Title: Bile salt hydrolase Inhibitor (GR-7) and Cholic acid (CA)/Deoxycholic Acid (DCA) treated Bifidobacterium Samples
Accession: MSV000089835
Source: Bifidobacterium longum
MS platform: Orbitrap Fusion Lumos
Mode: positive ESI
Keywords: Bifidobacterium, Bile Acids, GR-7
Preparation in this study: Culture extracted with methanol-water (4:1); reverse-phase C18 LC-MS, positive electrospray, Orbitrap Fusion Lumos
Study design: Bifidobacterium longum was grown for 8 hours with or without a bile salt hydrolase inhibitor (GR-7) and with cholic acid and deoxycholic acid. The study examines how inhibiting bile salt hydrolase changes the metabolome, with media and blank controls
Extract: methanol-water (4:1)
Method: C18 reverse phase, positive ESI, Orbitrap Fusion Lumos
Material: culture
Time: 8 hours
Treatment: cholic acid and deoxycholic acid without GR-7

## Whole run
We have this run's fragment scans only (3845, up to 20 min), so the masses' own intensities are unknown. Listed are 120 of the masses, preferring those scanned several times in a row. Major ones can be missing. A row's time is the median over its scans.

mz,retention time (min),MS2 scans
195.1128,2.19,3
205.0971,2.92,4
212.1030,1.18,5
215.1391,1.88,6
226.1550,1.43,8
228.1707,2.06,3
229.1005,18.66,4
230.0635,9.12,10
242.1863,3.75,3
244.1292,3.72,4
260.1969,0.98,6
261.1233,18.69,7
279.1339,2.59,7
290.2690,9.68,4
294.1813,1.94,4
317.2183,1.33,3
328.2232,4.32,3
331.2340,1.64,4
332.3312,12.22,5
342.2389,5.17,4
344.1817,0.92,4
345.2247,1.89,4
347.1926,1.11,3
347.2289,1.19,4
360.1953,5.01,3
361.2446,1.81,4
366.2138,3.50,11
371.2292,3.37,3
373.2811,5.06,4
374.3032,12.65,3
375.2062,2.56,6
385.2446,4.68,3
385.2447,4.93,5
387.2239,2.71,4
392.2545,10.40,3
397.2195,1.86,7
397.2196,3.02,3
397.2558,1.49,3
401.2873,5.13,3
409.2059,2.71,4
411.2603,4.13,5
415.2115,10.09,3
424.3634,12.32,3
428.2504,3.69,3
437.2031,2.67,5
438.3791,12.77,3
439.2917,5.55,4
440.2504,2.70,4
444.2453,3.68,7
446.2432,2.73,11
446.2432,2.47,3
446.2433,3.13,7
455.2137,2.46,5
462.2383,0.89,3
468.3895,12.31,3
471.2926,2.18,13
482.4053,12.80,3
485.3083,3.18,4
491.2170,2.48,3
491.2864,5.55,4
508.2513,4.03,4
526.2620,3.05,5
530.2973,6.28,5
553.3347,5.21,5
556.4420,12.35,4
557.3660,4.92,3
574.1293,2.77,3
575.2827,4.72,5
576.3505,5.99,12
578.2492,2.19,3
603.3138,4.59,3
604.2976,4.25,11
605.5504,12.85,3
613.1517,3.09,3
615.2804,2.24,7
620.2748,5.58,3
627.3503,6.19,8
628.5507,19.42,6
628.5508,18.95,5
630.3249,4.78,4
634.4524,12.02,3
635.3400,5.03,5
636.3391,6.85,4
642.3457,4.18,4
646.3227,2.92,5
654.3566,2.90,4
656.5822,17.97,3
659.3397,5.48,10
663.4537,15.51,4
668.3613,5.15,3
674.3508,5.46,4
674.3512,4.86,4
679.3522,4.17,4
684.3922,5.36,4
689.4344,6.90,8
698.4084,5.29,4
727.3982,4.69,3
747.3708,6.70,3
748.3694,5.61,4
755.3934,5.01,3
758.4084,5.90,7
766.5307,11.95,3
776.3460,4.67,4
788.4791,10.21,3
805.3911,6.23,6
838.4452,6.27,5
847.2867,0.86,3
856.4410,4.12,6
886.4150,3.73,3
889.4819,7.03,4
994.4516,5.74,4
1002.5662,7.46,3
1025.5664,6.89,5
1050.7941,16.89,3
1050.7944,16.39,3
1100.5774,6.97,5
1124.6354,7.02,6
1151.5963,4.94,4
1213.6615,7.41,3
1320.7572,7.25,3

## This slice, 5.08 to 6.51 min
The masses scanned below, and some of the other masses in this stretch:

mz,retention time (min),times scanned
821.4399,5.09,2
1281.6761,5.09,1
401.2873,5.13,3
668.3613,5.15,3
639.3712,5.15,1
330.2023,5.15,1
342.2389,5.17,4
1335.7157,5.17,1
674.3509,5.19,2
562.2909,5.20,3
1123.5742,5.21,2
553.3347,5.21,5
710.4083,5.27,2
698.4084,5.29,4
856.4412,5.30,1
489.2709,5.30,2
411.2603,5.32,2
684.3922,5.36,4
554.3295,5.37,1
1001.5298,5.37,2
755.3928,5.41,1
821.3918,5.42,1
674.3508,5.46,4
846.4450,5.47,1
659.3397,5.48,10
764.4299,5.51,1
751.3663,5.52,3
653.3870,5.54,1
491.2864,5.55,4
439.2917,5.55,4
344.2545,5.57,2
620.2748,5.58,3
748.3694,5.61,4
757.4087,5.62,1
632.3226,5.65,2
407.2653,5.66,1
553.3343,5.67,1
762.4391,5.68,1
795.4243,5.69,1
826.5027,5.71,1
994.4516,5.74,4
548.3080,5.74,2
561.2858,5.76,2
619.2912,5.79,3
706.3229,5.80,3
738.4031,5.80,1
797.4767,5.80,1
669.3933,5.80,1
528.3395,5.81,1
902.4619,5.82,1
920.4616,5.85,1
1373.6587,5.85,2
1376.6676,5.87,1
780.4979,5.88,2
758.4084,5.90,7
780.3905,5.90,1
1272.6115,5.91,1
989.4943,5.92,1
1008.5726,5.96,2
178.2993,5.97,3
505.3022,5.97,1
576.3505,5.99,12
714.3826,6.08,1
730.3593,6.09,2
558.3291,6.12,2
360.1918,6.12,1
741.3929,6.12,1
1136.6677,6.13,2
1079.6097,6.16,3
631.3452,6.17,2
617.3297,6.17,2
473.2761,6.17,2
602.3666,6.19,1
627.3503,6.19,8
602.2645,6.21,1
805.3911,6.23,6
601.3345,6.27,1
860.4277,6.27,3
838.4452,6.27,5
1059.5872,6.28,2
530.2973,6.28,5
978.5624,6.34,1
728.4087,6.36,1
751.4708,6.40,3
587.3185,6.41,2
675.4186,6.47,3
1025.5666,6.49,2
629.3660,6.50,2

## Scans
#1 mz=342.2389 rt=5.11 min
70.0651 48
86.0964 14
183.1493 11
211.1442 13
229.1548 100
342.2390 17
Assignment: [M+H]+, C17H31N3O4, C(C)(CC)C(NC(=O)C1CCCN1C(=O)C(N)C(C)CC)C(=O)O, diprotin A [level 2] No standard was run, so an isomer is possible.
Peak formulas, by exact mass: 342.2390: precursor; 229.1548: C11H21N2O3+ (C6H11NO lost); 211.1442: C11H19N2O2+ (C6H13NO2 lost); 183.1493: C10H19N2O+ (C7H13NO3 lost); 86.0964: C5H12N+; 70.0651: C4H8N+

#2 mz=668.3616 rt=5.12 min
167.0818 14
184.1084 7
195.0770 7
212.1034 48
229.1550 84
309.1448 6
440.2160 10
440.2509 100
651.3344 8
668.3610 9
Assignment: C30H50N7O10+; most likely C30H49N7O10 as [M+H]+. No structure assigned. Estimated probability 0.96.
Peak formulas, by exact mass: 668.3610: precursor; 651.3344: C30H47N6O10+ (NH3 lost); 440.2509: C20H34N5O6+; 440.2160: C21H32N2O8+•; 229.1550: C11H21N2O3+; 212.1034: C9H14N3O3+; 195.0770: C9H11N2O3+; 184.1084: C8H14N3O2+; 167.0818: C8H11N2O2+

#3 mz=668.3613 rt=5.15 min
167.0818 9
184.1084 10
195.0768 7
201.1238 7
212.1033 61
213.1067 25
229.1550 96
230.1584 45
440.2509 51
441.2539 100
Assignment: C30H50N7O10+; most likely C30H49N7O10 as [M+H]+. No structure assigned. Estimated probability 0.97. Class: Peptidomimetics.
Peak formulas, by exact mass: 440.2509: C20H34N5O6+; 229.1550: C11H21N2O3+; 212.1033: C9H14N3O3+; 201.1238: C9H17N2O3+; 195.0768: C9H11N2O3+; 184.1084: C8H14N3O2+; 167.0818: C8H11N2O2+

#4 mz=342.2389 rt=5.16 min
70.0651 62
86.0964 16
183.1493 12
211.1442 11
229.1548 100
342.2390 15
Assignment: [M+H]+, C17H31N3O4, C(C)C(C)C(N)C(=O)N1CCCC1C(=O)NC(C(=O)O)C(C)CC, diprotin A [level 2] A positional isomer or stereoisomer could give the same spectrum. (Carboxylic acids and derivatives).
Peak formulas, by exact mass: 342.2390: precursor; 229.1548: C11H21N2O3+ (C6H11NO lost); 211.1442: C11H19N2O2+ (C6H13NO2 lost); 183.1493: C10H19N2O+ (C7H13NO3 lost); 86.0964: C5H12N+; 70.0651: C4H8N+

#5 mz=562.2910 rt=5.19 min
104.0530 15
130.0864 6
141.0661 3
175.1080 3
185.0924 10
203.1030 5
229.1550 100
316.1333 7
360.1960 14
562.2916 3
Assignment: C24H44N5O8S+; most likely C24H43N5O8S as [M+H]+. No structure assigned. Estimated probability 0.92.
Peak formulas, by exact mass: 562.2916: precursor; 229.1550: C11H21N2O3+; 203.1030: C8H15N2O4+; 185.0924: C8H13N2O3+; 130.0864: C6H12NO2+; 104.0530: C4H10NS+
Possible structures for C24H43N5O8S [M+H]+ (probability): CSCCC(NC(=O)C(NC(=O)C(N)C(C)O)C(C)O)C(=O)N1CCCC1C(=O)NC(CC(C)C)C(=O)O (in silico) 0.07; CCC(C)C(NC(=O)C1CCCN1C(=O)C(CCSC)NC(=O)C(NC(=O)C(N)C(C)O)C(C)O)C(=O)O (in silico) 0.05; not listed 0.88

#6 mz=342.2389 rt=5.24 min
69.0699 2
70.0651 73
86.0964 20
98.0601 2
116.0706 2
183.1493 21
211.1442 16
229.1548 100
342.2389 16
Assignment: diprotin A, C17H31N3O4, [M+H]+, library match (level 2). SMILES CCC(C)C(N)C(=O)N1CCCC1C(=O)NC(C(=O)O)C(C)CC Stereochemistry is not determined. Compound class: Organic acids and derivatives / Carboxylic acids and derivatives.
Peak formulas, by exact mass: 342.2389: precursor; 229.1548: C11H21N2O3+ (C6H11NO lost); 211.1442: C11H19N2O2+ (C6H13NO2 lost); 183.1493: C10H19N2O+ (C7H13NO3 lost); 98.0601: C5H8NO+; 86.0964: C5H12N+; 70.0651: C4H8N+; 69.0699: C5H9+

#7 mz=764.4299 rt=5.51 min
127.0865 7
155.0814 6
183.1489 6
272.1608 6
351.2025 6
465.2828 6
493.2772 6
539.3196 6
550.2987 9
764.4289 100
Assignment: Ion formula probably C35H58N9O10+. Estimated probability 0.77.
Peak formulas, by exact mass: 764.4289: precursor; 550.2987: C25H40N7O7+; 493.2772: C23H37N6O6+; 351.2025: C17H27N4O4+; 183.1489: C10H19N2O+; 155.0814: C7H11N2O2+; 127.0865: C6H11N2O+
Possible structures for C35H57N9O10 [M+H]+ (probability): CCC(C)C(NC(=O)C1CCCN1C(=O)CNC(=O)C(C)NC(=O)C1CCCN1C(=O)CN)C(=O)NCC(=O)N1CCCC1C(=O)NC(C(=O)O)C(C)C 0.19; CC(C)CC(NC(=O)C1CCCN1C(=O)CNC(=O)C(C)NC(=O)C1CCCN1C(=O)CN)C(=O)NCC(=O)N1CCCC1C(=O)NC(C(=O)O)C(C)C (in silico) 0.07; not listed 0.74

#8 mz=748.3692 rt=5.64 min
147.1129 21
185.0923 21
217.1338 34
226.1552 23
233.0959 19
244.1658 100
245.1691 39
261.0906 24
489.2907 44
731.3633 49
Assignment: [M+H]+ of C35H53N7O9S; a weak lead is CSCCC(NC(=O)C(N)CCC(=O)O)C(=O)N1CCCC1C(=O)NC(Cc1ccccc1)C(=O)N1CCCC1C(=O)NC(CCCCN)C(=O)O or something close to it. Estimated probability 0.66. Class: Polypeptides.
Peak formulas, by exact mass: 244.1658: C11H22N3O3+; 226.1552: C11H20N3O2+; 217.1338: C13H17N2O+; 185.0923: C8H13N2O3+; 147.1129: C6H15N2O2+

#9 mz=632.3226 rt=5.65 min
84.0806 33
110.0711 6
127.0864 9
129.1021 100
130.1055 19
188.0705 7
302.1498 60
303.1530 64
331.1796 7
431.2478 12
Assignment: [M+H]+ of C30H45N7O6S; a weak lead is CSCCC(NC(=O)C(C)N)C(=O)NC(CCCCN)C(=O)N1CCCC1C(=O)NC(Cc1c[nH]c2ccccc12)C(=O)O or something close to it. Estimated probability 0.67. Class: Polypeptides.
Peak formulas, by exact mass: 431.2478: C23H35N4O2S+; 303.1530: C17H23N2OS+; 129.1021: C6H13N2O+; 127.0864: C6H11N2O+; 110.0711: C5H8N3+; 84.0806: C5H10N+

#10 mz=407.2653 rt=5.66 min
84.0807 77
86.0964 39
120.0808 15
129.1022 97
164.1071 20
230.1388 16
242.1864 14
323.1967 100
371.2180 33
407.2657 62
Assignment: [M+H]+ of C21H34N4O4; a weak lead is Ile-Lys-Phe, CCC(C)C(N)C(=O)NC(CCCCN)C(=O)NC(Cc1ccccc1)C(=O)O or something close to it. Estimated probability 0.56. Class: Polypeptides.
Peak formulas, by exact mass: 407.2657: precursor; 323.1967: C17H27N2O4+ (C4H8N2 lost); 242.1864: C12H24N3O2+ (C9H11NO2 lost); 230.1388: C11H20NO4+ (C10H15N3 lost); 164.1071: C10H14NO+; 129.1022: C6H13N2O+; 120.0808: C8H10N+; 86.0964: C5H12N+; 84.0807: C5H10N+

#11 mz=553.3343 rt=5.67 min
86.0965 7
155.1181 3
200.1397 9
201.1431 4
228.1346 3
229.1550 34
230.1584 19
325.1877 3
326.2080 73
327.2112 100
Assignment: [M+H]+ of C26H44N6O7; a weak lead is CCC(C)C(NC(=O)C(N)CC(N)=O)C(=O)N1CCCC1C(=O)N1CCCC1C(=O)NC(CC(C)C)C(=O)O or something close to it. Estimated probability 0.53.
Peak formulas, by exact mass: 326.2080: C16H28N3O4+; 229.1550: C11H21N2O3+; 200.1397: C9H18N3O2+; 86.0965: C5H12N+

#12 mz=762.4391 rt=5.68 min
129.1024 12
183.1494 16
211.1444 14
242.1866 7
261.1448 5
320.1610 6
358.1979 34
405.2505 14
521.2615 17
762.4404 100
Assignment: [M+H]+ of C37H59N7O10; a weak lead is CC(C)CC(N)C(=O)NC(CCCCN)C(=O)NC(Cc1ccc(O)cc1)C(=O)N1CCCC1C(=O)NC(CC(C)C)C(=O)NC(CCC(=O)O)C(=O)O or something close to it. Estimated probability 0.52.
Peak formulas, by exact mass: 762.4404: precursor; 242.1866: C12H24N3O2+; 211.1444: C11H19N2O2+; 183.1494: C10H19N2O+; 129.1024: C6H13N2O+
Possible structures for C37H59N7O10 [M+H]+ (probability): CC(C)CC(N)C(=O)NC(CCCCN)C(=O)NC(Cc1ccc(O)cc1)C(=O)N1CCCC1C(=O)NC(CC(C)C)C(=O)NC(CCC(=O)O)C(=O)O 0.13; not listed 0.87

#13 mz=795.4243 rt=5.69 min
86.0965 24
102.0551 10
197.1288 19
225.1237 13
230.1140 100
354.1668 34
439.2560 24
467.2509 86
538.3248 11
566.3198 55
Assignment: C36H59N8O12+; most likely C36H58N8O12 as [M+H]+. No structure assigned. Estimated probability 0.73.
Peak formulas, by exact mass: 354.1668: C17H20N7O2+; 225.1237: C11H17N2O3+; 197.1288: C10H17N2O2+; 102.0551: C4H8NO2+; 86.0965: C5H12N+

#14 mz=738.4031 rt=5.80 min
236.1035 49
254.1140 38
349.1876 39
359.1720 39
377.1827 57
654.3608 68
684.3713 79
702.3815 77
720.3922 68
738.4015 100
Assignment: C34H56N7O11+; most likely C34H55N7O11 as [M+H]+. No structure assigned. A better scan would help confirm this. Estimated probability 0.72.
Peak formulas, by exact mass: 738.4015: precursor; 720.3922: C34H54N7O10+ (H2O lost); 702.3815: C34H52N7O9+ (2 H2O lost); 684.3713: C34H50N7O8+ (3 H2O lost); 359.1720: C18H23N4O4+; 349.1876: C17H25N4O4+; 236.1035: C11H14N3O3+

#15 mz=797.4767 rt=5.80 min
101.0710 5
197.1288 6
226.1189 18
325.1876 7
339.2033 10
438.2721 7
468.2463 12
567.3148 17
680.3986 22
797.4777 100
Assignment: C37H65N8O11+; most likely C37H64N8O11 as [M+H]+. No structure assigned. Estimated probability 0.84.
Peak formulas, by exact mass: 797.4777: precursor; 438.2721: C23H38N2O6+•; 226.1189: C10H16N3O3+; 197.1288: C10H17N2O2+; 101.0710: C4H9N2O+

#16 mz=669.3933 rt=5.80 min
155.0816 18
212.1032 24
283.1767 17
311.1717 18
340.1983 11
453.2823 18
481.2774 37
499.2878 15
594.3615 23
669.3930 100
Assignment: C30H53N8O9+; most likely C30H52N8O9 as [M+H]+. No structure assigned. Estimated probability 0.87. Class: Polypeptides.
Peak formulas, by exact mass: 669.3930: precursor; 594.3615: C28H48N7O7+ (C2H5NO2 lost); 499.2878: C22H39N6O7+ (C8H14N2O2 lost); 481.2774: C22H37N6O6+ (C8H16N2O3 lost); 453.2823: C21H37N6O5+; 340.1983: C15H26N5O4+; 283.1767: C13H23N4O3+; 212.1032: C9H14N3O3+; 155.0816: C7H11N2O2+

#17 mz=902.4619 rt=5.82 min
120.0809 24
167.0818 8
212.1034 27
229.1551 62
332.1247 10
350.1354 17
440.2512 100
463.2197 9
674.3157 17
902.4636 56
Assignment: [M+H]+ of C42H63N9O13; a weak lead is CCC(C)C(NC(=O)C1CCCN1C(=O)C(CC(N)=O)NC(=O)C1CCCN1C(=O)C(NC(=O)C(CC(=O)O)NC(=O)C(CO)NC(=O)C(N)Cc1ccccc1)C(C)CC)C(=O)O or something close to it. Estimated probability 0.50.
Peak formulas, by exact mass: 902.4636: precursor; 229.1551: C11H21N2O3+; 212.1034: C9H14N3O3+; 167.0818: C8H11N2O2+; 120.0809: C8H10N+
Possible structures for C42H63N9O13 [M+H]+ (probability): CCC(C)C(NC(=O)C1CCCN1C(=O)C(CC(N)=O)NC(=O)C1CCCN1C(=O)C(NC(=O)C(CC(=O)O)NC(=O)C(CO)NC(=O)C(N)Cc1ccccc1)C(C)CC)C(=O)O 0.28; not listed 0.72

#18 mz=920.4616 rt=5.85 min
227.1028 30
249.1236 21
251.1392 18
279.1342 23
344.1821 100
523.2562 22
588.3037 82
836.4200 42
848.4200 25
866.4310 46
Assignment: Losses from the precursor: 3 H2O to 866.4310. No confident formula. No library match.

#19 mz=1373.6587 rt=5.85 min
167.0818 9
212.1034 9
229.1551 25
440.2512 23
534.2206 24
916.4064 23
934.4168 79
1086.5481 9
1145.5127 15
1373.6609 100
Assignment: Low-mass fragments fit 167.0818 C8H11N2O2+. No confident formula. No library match.

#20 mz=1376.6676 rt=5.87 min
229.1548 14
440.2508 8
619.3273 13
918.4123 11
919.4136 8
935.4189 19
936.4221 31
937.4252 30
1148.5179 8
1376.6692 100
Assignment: No confident formula. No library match.

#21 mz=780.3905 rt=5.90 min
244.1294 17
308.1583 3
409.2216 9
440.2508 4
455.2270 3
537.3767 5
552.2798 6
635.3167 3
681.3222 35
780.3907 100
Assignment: C37H55N7NaO10+; most likely C37H55N7O10 as [M+Na]+. No structure assigned. Estimated probability 0.85. Class: Carboxylic acids and derivatives. A better scan would help confirm this.
Possible structures for C37H55N7O10 [M+Na]+ (probability): CC(NC(=O)C(N)C(C)C)C(=O)N1CCCC1C(=O)NC(Cc1ccccc1)C(=O)N1CCCC1C(=O)NC(CCC(=O)O)C(=O)NC(C(=O)O)C(C)C (in silico) 0.17; not listed 0.83

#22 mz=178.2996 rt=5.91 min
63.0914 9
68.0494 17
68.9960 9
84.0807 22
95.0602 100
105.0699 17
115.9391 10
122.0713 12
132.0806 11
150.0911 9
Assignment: No confident formula. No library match.

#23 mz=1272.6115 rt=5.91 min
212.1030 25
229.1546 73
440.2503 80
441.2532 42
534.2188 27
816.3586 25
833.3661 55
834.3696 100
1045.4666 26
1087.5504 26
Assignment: No confident formula. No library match.

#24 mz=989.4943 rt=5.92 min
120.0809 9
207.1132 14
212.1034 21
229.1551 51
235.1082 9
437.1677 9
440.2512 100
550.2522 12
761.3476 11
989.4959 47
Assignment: C45H69N10O15+; most likely C45H68N10O15 as [M+H]+. No structure assigned. Estimated probability 0.85.
Peak formulas, by exact mass: 989.4959: precursor; 550.2522: C26H32N9O5+; 235.1082: C12H15N2O3+; 229.1551: C11H21N2O3+; 212.1034: C9H14N3O3+; 207.1132: C11H15N2O2+; 120.0809: C8H10N+

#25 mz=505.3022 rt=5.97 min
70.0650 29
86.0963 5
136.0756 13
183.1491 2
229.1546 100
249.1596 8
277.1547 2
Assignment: [M+H]+ of C26H40N4O6; a weak lead is CCC(C)C(NC(=O)C1CCCN1C(=O)C(NC(=O)C(N)Cc1ccc(O)cc1)C(C)CC)C(=O)O or something close to it. Estimated probability 0.53.
Peak formulas, by exact mass: 249.1596: C14H21N2O2+; 229.1546: C11H21N2O3+; 136.0756: C8H10NO+; 86.0963: C5H12N+; 70.0650: C4H8N+

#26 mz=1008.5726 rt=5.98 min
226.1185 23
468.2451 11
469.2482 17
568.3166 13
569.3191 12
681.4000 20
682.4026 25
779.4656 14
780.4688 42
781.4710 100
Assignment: Ion formula probably C46H78N11O14+. Estimated probability 0.60.
Peak formulas, by exact mass: 681.4000: C24H57N8O14+; 568.3166: C19H42N11O9+; 226.1185: C10H16N3O3+

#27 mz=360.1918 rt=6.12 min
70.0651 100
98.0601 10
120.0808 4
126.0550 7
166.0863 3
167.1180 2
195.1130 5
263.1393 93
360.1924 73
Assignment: Composition C19H26N3O4+; not identified further. Possibly formed in the source. Estimated probability 1.00.
Peak formulas, by exact mass: 360.1924: precursor; 263.1393: C14H19N2O3+ (C5H7NO lost); 195.1130: C10H15N2O2+ (C9H11NO2 lost); 126.0550: C6H8NO2+; 98.0601: C5H8NO+; 70.0651: C4H8N+

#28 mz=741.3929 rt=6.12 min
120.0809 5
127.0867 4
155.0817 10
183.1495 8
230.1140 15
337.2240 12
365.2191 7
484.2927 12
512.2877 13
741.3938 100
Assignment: C36H53N8O9+; most likely C36H52N8O9 as [M+H]+. No structure assigned. Estimated probability 0.97.
Peak formulas, by exact mass: 741.3938: precursor; 337.2240: C17H29N4O3+; 183.1495: C10H19N2O+; 155.0817: C7H11N2O2+; 127.0867: C6H11N2O+; 120.0809: C8H10N+
Possible structures for C36H52N8O9 [M+H]+ (probability): CCC(C)C(NC(=O)C1CCCN1C(=O)CNC(=O)C1CCCN1C(=O)C(N)Cc1ccccc1)C(=O)N1CCCC1C(=O)NC(CC(N)=O)C(=O)O 0.48; not listed 0.52

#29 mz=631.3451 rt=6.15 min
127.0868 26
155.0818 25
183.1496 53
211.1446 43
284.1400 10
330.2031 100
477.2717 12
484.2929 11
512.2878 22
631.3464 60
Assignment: C31H47N6O8+; most likely C31H46N6O8 as [M+H]+. No structure assigned. Estimated probability 0.97. Class: Polypeptides.
Peak formulas, by exact mass: 631.3464: precursor; 284.1400: C16H18N3O2+; 211.1446: C11H19N2O2+; 183.1496: C10H19N2O+; 155.0818: C7H11N2O2+; 127.0868: C6H11N2O+

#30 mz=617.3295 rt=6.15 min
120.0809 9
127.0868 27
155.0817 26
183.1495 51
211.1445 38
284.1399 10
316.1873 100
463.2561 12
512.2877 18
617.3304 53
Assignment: C30H45N6O8+; most likely C30H44N6O8 as [M+H]+. No structure assigned. Estimated probability 0.97. Class: Polypeptides.
Peak formulas, by exact mass: 617.3304: precursor; 316.1873: C14H26N3O5+; 284.1399: C16H18N3O2+; 211.1445: C11H19N2O2+; 183.1495: C10H19N2O+; 155.0817: C7H11N2O2+; 127.0868: C6H11N2O+; 120.0809: C8H10N+
Possible structures for C30H44N6O8 [M+H]+ (probability): CC(C)CC(NC(=O)C1CCCN1C(=O)C(Cc1ccccc1)NC(=O)C1CCCN1C(=O)CN)C(=O)NC(CO)C(=O)O (in silico) 0.08; CCC(C)C(NC(=O)C1CCCN1C(=O)C(Cc1ccccc1)NC(=O)C1CCCN1C(=O)CN)C(=O)NC(CO)C(=O)O (in silico) 0.08; not listed 0.84

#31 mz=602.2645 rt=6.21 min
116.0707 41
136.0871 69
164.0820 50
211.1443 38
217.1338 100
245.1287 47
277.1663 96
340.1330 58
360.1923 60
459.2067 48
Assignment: C29H40N5O7S+; most likely C29H39N5O7S as [M+H]+. No structure assigned. Estimated probability 0.96.
Peak formulas, by exact mass: 459.2067: C23H31N4O4S+ (C6H9NO3 lost); 360.1923: C19H26N3O4+; 340.1330: C15H22N3O4S+; 277.1663: C14H21N4O2+; 245.1287: C14H17N2O2+; 217.1338: C13H17N2O+; 211.1443: C11H19N2O2+; 164.0820: C8H10N3O+; 136.0871: C7H10N3+; 116.0707: C5H10NO2+
Possible structures for C29H39N5O7S [M+H]+ (probability): CSCCC(NC(=O)C1CCC(=O)N1)C(=O)N1CCCC1C(=O)NC(Cc1ccccc1)C(=O)N1CCCC1C(=O)O (in silico) 0.18; not listed 0.82

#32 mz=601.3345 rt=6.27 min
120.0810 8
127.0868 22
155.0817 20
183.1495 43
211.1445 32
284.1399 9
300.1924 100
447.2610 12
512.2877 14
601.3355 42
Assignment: C30H45N6O7+; most likely C30H44N6O7 as [M+H]+. No structure assigned. Estimated probability 0.96. Class: Polypeptides.
Peak formulas, by exact mass: 601.3355: precursor; 300.1924: C14H26N3O4+; 284.1399: C16H18N3O2+; 211.1445: C11H19N2O2+; 183.1495: C10H19N2O+; 155.0817: C7H11N2O2+; 127.0868: C6H11N2O+; 120.0810: C8H10N+
Possible structures for C30H44N6O7 [M+H]+ (probability): CC(C)CC(NC(=O)C1CCCN1C(=O)C(Cc1ccccc1)NC(=O)C1CCCN1C(=O)CN)C(=O)NC(C)C(=O)O (in silico) 0.08; CCC(C)C(NC(=O)C1CCCN1C(=O)C(Cc1ccccc1)NC(=O)C1CCCN1C(=O)CN)C(=O)NC(C)C(=O)O (in silico) 0.04; not listed 0.88

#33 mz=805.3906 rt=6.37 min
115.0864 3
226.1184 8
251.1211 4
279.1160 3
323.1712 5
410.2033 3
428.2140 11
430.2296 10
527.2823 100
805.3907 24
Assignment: C37H57N8O10S+; most likely C37H56N8O10S as [M+H]+. No structure assigned. Estimated probability 0.92.
Peak formulas, by exact mass: 805.3907: precursor; 323.1712: C15H23N4O4+; 226.1184: C10H16N3O3+
Possible structures for C37H56N8O10S [M+H]+ (probability): CSCCC(N)C(=O)NC(Cc1ccccc1)C(=O)N1CCCC1C(=O)N1CCCC1C(=O)NC(CCC(N)=O)C(=O)NC(CO)C(=O)NC(C(=O)O)C(C)C (in silico) 0.19; not listed 0.81

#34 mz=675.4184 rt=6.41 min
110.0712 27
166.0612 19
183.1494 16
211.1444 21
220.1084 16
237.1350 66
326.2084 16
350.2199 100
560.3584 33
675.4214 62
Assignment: C33H55N8O7+; most likely C33H54N8O7 as [M+H]+. No structure assigned. Estimated probability 0.98. Class: Polypeptides.
Peak formulas, by exact mass: 675.4214: precursor; 350.2199: C19H30N2O4+•; 326.2084: C17H24N7+; 237.1350: C11H17N4O2+; 220.1084: C11H14N3O2+; 211.1444: C11H19N2O2+; 183.1494: C10H19N2O+; 166.0612: C7H8N3O2+; 110.0712: C5H8N3+

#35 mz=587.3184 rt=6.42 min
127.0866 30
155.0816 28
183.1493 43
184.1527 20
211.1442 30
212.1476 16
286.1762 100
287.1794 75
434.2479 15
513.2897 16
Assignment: C29H43N6O7+; most likely C29H42N6O7 as [M+H]+. No structure assigned. Estimated probability 0.99. Class: Polypeptides.
Peak formulas, by exact mass: 434.2479: C17H34N6O7+•; 287.1794: C22H23+; 286.1762: C13H24N3O4+; 211.1442: C11H19N2O2+; 183.1493: C10H19N2O+; 155.0816: C7H11N2O2+; 127.0866: C6H11N2O+

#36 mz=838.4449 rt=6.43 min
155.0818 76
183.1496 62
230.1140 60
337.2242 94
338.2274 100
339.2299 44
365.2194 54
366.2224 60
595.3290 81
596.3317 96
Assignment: [M+H]+ of C41H59N9O10; a weak lead is CCC(C)C(NC(=O)C1CCCN1C(=O)CNC(=O)C1CCCN1C(=O)C(Cc1ccccc1)NC(=O)C1CCCN1)C(=O)N1CCCC1C(=O)NC(CC(N)=O)C(=O)O or something close to it. Estimated probability 0.51.
Peak formulas, by exact mass: 365.2194: C19H25N8+; 337.2242: C19H31NO4+•; 183.1496: C10H19N2O+; 155.0818: C7H11N2O2+
Possible structures for C41H59N9O10 [M+H]+ (probability): CCC(C)C(NC(=O)C1CCCN1C(=O)CNC(=O)C1CCCN1C(=O)C(Cc1ccccc1)NC(=O)C1CCCN1)C(=O)N1CCCC1C(=O)NC(CC(N)=O)C(=O)O 0.11; not listed 0.89

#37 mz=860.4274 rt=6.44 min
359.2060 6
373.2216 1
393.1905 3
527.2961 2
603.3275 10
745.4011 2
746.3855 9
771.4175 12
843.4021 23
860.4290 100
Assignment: Elutes with scan 36, and the two masses fit one molecule, C41H59N9O10, as [M+H]+ there and [M+Na]+ here. So this ion is probably C41H59N9NaO10+.
Peak formulas, by exact mass: 860.4290: precursor; 843.4021: C41H56N8NaO10+ (NH3 lost)
Possible structures for C41H59N9O10 [M+Na]+ (probability): CCC(C)C(NC(=O)C1CCCN1C(=O)CNC(=O)C1CCCN1C(=O)C(Cc1ccccc1)NC(=O)C1CCCN1)C(=O)N1CCCC1C(=O)NC(CC(N)=O)C(=O)O 0.22; CC(C)CC(NC(=O)C1CCCN1C(=O)CNC(=O)C1CCCN1C(=O)C(Cc1ccccc1)NC(=O)C1CCCN1)C(=O)N1CCCC1C(=O)NC(CC(N)=O)C(=O)O (in silico) 0.09; not listed 0.69

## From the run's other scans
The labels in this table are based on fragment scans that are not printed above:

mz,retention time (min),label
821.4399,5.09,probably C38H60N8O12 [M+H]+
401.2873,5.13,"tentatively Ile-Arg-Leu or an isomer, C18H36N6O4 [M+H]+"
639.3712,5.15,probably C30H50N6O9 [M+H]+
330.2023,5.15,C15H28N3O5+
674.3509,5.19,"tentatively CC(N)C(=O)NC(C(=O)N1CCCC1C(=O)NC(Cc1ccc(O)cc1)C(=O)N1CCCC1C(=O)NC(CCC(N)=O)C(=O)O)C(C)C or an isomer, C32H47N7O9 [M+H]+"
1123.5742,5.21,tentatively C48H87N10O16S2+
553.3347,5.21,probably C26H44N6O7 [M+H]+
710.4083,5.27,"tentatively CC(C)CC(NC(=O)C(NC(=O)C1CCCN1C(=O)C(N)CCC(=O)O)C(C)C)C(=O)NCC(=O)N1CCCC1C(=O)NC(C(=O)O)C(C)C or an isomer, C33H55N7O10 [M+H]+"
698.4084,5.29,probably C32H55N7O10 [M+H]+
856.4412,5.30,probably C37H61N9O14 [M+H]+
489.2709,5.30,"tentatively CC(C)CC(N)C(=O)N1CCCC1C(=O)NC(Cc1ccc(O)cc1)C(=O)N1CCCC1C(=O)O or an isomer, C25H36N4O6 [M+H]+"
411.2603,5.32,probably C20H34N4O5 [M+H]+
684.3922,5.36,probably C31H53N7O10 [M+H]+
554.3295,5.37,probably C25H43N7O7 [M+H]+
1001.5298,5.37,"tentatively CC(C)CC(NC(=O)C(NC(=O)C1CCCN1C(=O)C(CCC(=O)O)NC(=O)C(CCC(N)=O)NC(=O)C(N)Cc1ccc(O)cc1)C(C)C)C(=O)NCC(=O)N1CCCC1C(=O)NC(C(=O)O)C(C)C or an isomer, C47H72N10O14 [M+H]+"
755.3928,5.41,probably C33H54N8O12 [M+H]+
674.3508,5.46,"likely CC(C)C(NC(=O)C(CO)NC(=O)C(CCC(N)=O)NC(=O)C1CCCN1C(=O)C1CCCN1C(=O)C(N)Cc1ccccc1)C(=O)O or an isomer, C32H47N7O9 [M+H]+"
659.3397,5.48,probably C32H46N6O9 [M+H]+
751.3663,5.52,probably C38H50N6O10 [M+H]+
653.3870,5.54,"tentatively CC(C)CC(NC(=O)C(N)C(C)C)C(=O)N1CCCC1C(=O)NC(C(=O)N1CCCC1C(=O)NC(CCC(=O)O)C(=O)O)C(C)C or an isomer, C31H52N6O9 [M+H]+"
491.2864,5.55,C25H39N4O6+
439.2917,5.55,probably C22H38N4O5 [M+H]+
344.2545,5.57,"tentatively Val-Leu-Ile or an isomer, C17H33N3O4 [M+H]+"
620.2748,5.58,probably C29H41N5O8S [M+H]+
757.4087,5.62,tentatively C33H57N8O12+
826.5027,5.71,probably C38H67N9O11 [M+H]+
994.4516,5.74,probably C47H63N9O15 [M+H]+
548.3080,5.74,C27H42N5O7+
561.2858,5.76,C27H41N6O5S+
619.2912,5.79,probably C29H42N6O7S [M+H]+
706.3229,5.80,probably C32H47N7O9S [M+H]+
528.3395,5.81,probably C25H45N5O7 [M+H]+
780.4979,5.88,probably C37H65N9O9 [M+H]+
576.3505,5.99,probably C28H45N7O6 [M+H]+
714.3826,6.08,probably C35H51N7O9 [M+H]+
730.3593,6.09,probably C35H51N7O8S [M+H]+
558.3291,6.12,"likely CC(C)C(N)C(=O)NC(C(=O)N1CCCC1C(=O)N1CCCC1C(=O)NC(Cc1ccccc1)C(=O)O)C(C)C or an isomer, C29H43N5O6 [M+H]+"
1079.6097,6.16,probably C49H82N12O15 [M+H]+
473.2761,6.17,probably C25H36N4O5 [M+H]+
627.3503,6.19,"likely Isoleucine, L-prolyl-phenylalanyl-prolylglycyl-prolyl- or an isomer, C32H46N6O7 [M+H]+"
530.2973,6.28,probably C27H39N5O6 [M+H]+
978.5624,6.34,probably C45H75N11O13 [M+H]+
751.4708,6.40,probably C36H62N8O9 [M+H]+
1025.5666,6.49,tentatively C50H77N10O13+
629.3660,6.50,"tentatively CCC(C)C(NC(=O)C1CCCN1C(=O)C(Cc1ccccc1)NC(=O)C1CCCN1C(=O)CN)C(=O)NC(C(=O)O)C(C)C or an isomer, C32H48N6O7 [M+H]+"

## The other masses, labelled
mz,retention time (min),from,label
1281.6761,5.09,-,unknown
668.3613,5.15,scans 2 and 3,probably C30H49N7O10 [M+H]+
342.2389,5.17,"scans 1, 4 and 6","putatively diprotin A or an isomer, C17H31N3O4 [M+H]+"
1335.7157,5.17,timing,probably [2M+H]+ of the molecule that gives 668.3613 (C30H49N7O10)
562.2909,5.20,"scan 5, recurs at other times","probably C24H43N5O8S [M+H]+ (perhaps background, or a peak's tail)"
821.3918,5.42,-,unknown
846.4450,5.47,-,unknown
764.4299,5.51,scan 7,tentatively C35H58N9O10+
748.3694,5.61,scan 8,"tentatively CSCCC(NC(=O)C(N)CCC(=O)O)C(=O)N1CCCC1C(=O)NC(Cc1ccccc1)C(=O)N1CCCC1C(=O)NC(CCCCN)C(=O)O or an isomer, C35H53N7O9S [M+H]+"
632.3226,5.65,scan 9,"tentatively CSCCC(NC(=O)C(C)N)C(=O)NC(CCCCN)C(=O)N1CCCC1C(=O)NC(Cc1c[nH]c2ccccc12)C(=O)O or an isomer, C30H45N7O6S [M+H]+"
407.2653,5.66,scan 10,"tentatively Ile-Lys-Phe or an isomer, C21H34N4O4 [M+H]+"
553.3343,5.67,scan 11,"tentatively CCC(C)C(NC(=O)C(N)CC(N)=O)C(=O)N1CCCC1C(=O)N1CCCC1C(=O)NC(CC(C)C)C(=O)O or an isomer, C26H44N6O7 [M+H]+"
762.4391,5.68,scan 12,"tentatively CC(C)CC(N)C(=O)NC(CCCCN)C(=O)NC(Cc1ccc(O)cc1)C(=O)N1CCCC1C(=O)NC(CC(C)C)C(=O)NC(CCC(=O)O)C(=O)O or an isomer, C37H59N7O10 [M+H]+"
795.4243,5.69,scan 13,probably C36H58N8O12 [M+H]+
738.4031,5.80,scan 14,probably C34H55N7O11 [M+H]+
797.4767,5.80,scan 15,probably C37H64N8O11 [M+H]+
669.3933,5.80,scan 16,probably C30H52N8O9 [M+H]+
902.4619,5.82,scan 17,"tentatively CCC(C)C(NC(=O)C1CCCN1C(=O)C(CC(N)=O)NC(=O)C1CCCN1C(=O)C(NC(=O)C(CC(=O)O)NC(=O)C(CO)NC(=O)C(N)Cc1ccccc1)C(C)CC)C(=O)O or an isomer, C42H63N9O13 [M+H]+"
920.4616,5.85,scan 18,unknown
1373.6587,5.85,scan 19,unknown
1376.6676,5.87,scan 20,unknown
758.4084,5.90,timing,probably [M+H]+ of the molecule that gives 780.3905 (C37H55N7O10)
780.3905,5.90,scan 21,probably C37H55N7O10 [M+Na]+
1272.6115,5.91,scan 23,unknown
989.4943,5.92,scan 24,probably C45H68N10O15 [M+H]+
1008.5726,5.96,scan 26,tentatively C46H78N11O14+
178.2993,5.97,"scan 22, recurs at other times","unknown (perhaps background, or a peak's tail)"
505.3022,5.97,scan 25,"tentatively CCC(C)C(NC(=O)C1CCCN1C(=O)C(NC(=O)C(N)Cc1ccc(O)cc1)C(C)CC)C(=O)O or an isomer, C26H40N4O6 [M+H]+"
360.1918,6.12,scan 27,C19H26N3O4+
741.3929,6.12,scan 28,probably C36H52N8O9 [M+H]+
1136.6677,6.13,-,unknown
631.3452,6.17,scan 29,probably C31H46N6O8 [M+H]+
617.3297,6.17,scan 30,probably C30H44N6O8 [M+H]+
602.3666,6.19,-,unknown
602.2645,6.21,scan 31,probably C29H39N5O7S [M+H]+
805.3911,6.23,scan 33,probably C37H56N8O10S [M+H]+
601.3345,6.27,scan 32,probably C30H44N6O7 [M+H]+
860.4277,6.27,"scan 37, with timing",probably [M+Na]+ of the molecule that gives 838.4452 (C41H59N9O10)
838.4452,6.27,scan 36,"tentatively CCC(C)C(NC(=O)C1CCCN1C(=O)CNC(=O)C1CCCN1C(=O)C(Cc1ccccc1)NC(=O)C1CCCN1)C(=O)N1CCCC1C(=O)NC(CC(N)=O)C(=O)O or an isomer, C41H59N9O10 [M+H]+"
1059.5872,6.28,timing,probably [2M+H]+ of the molecule that gives 530.2973 (C27H39N5O6)
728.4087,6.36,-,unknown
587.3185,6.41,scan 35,probably C29H42N6O7 [M+H]+
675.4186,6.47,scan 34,probably C33H54N8O7 [M+H]+

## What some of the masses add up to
- At 5.15 min, 2 masses probably come from one molecule, C30H49N7O10: 668.3613 [M+H]+ and 1335.7157 [2M+H]+.
- At 5.90 min, 2 masses probably come from one molecule, C37H55N7O10: 780.3905 [M+Na]+ and 758.4084 [M+H]+.
- At 6.27 min, 2 masses probably come from one molecule, tentatively CCC(C)C(NC(=O)C1CCCN1C(=O)CNC(=O)C1CCCN1C(=O)C(Cc1ccccc1)NC(=O)C1CCCN1)C(=O)N1CCCC1C(=O)NC(CC(N)=O)C(=O)O or an isomer (C41H59N9O10): 838.4452 [M+H]+ and 860.4277 [M+Na]+.
- At 6.28 min, 2 masses probably come from one molecule, C27H39N5O6: 530.2973 [M+H]+ and 1059.5872 [2M+H]+.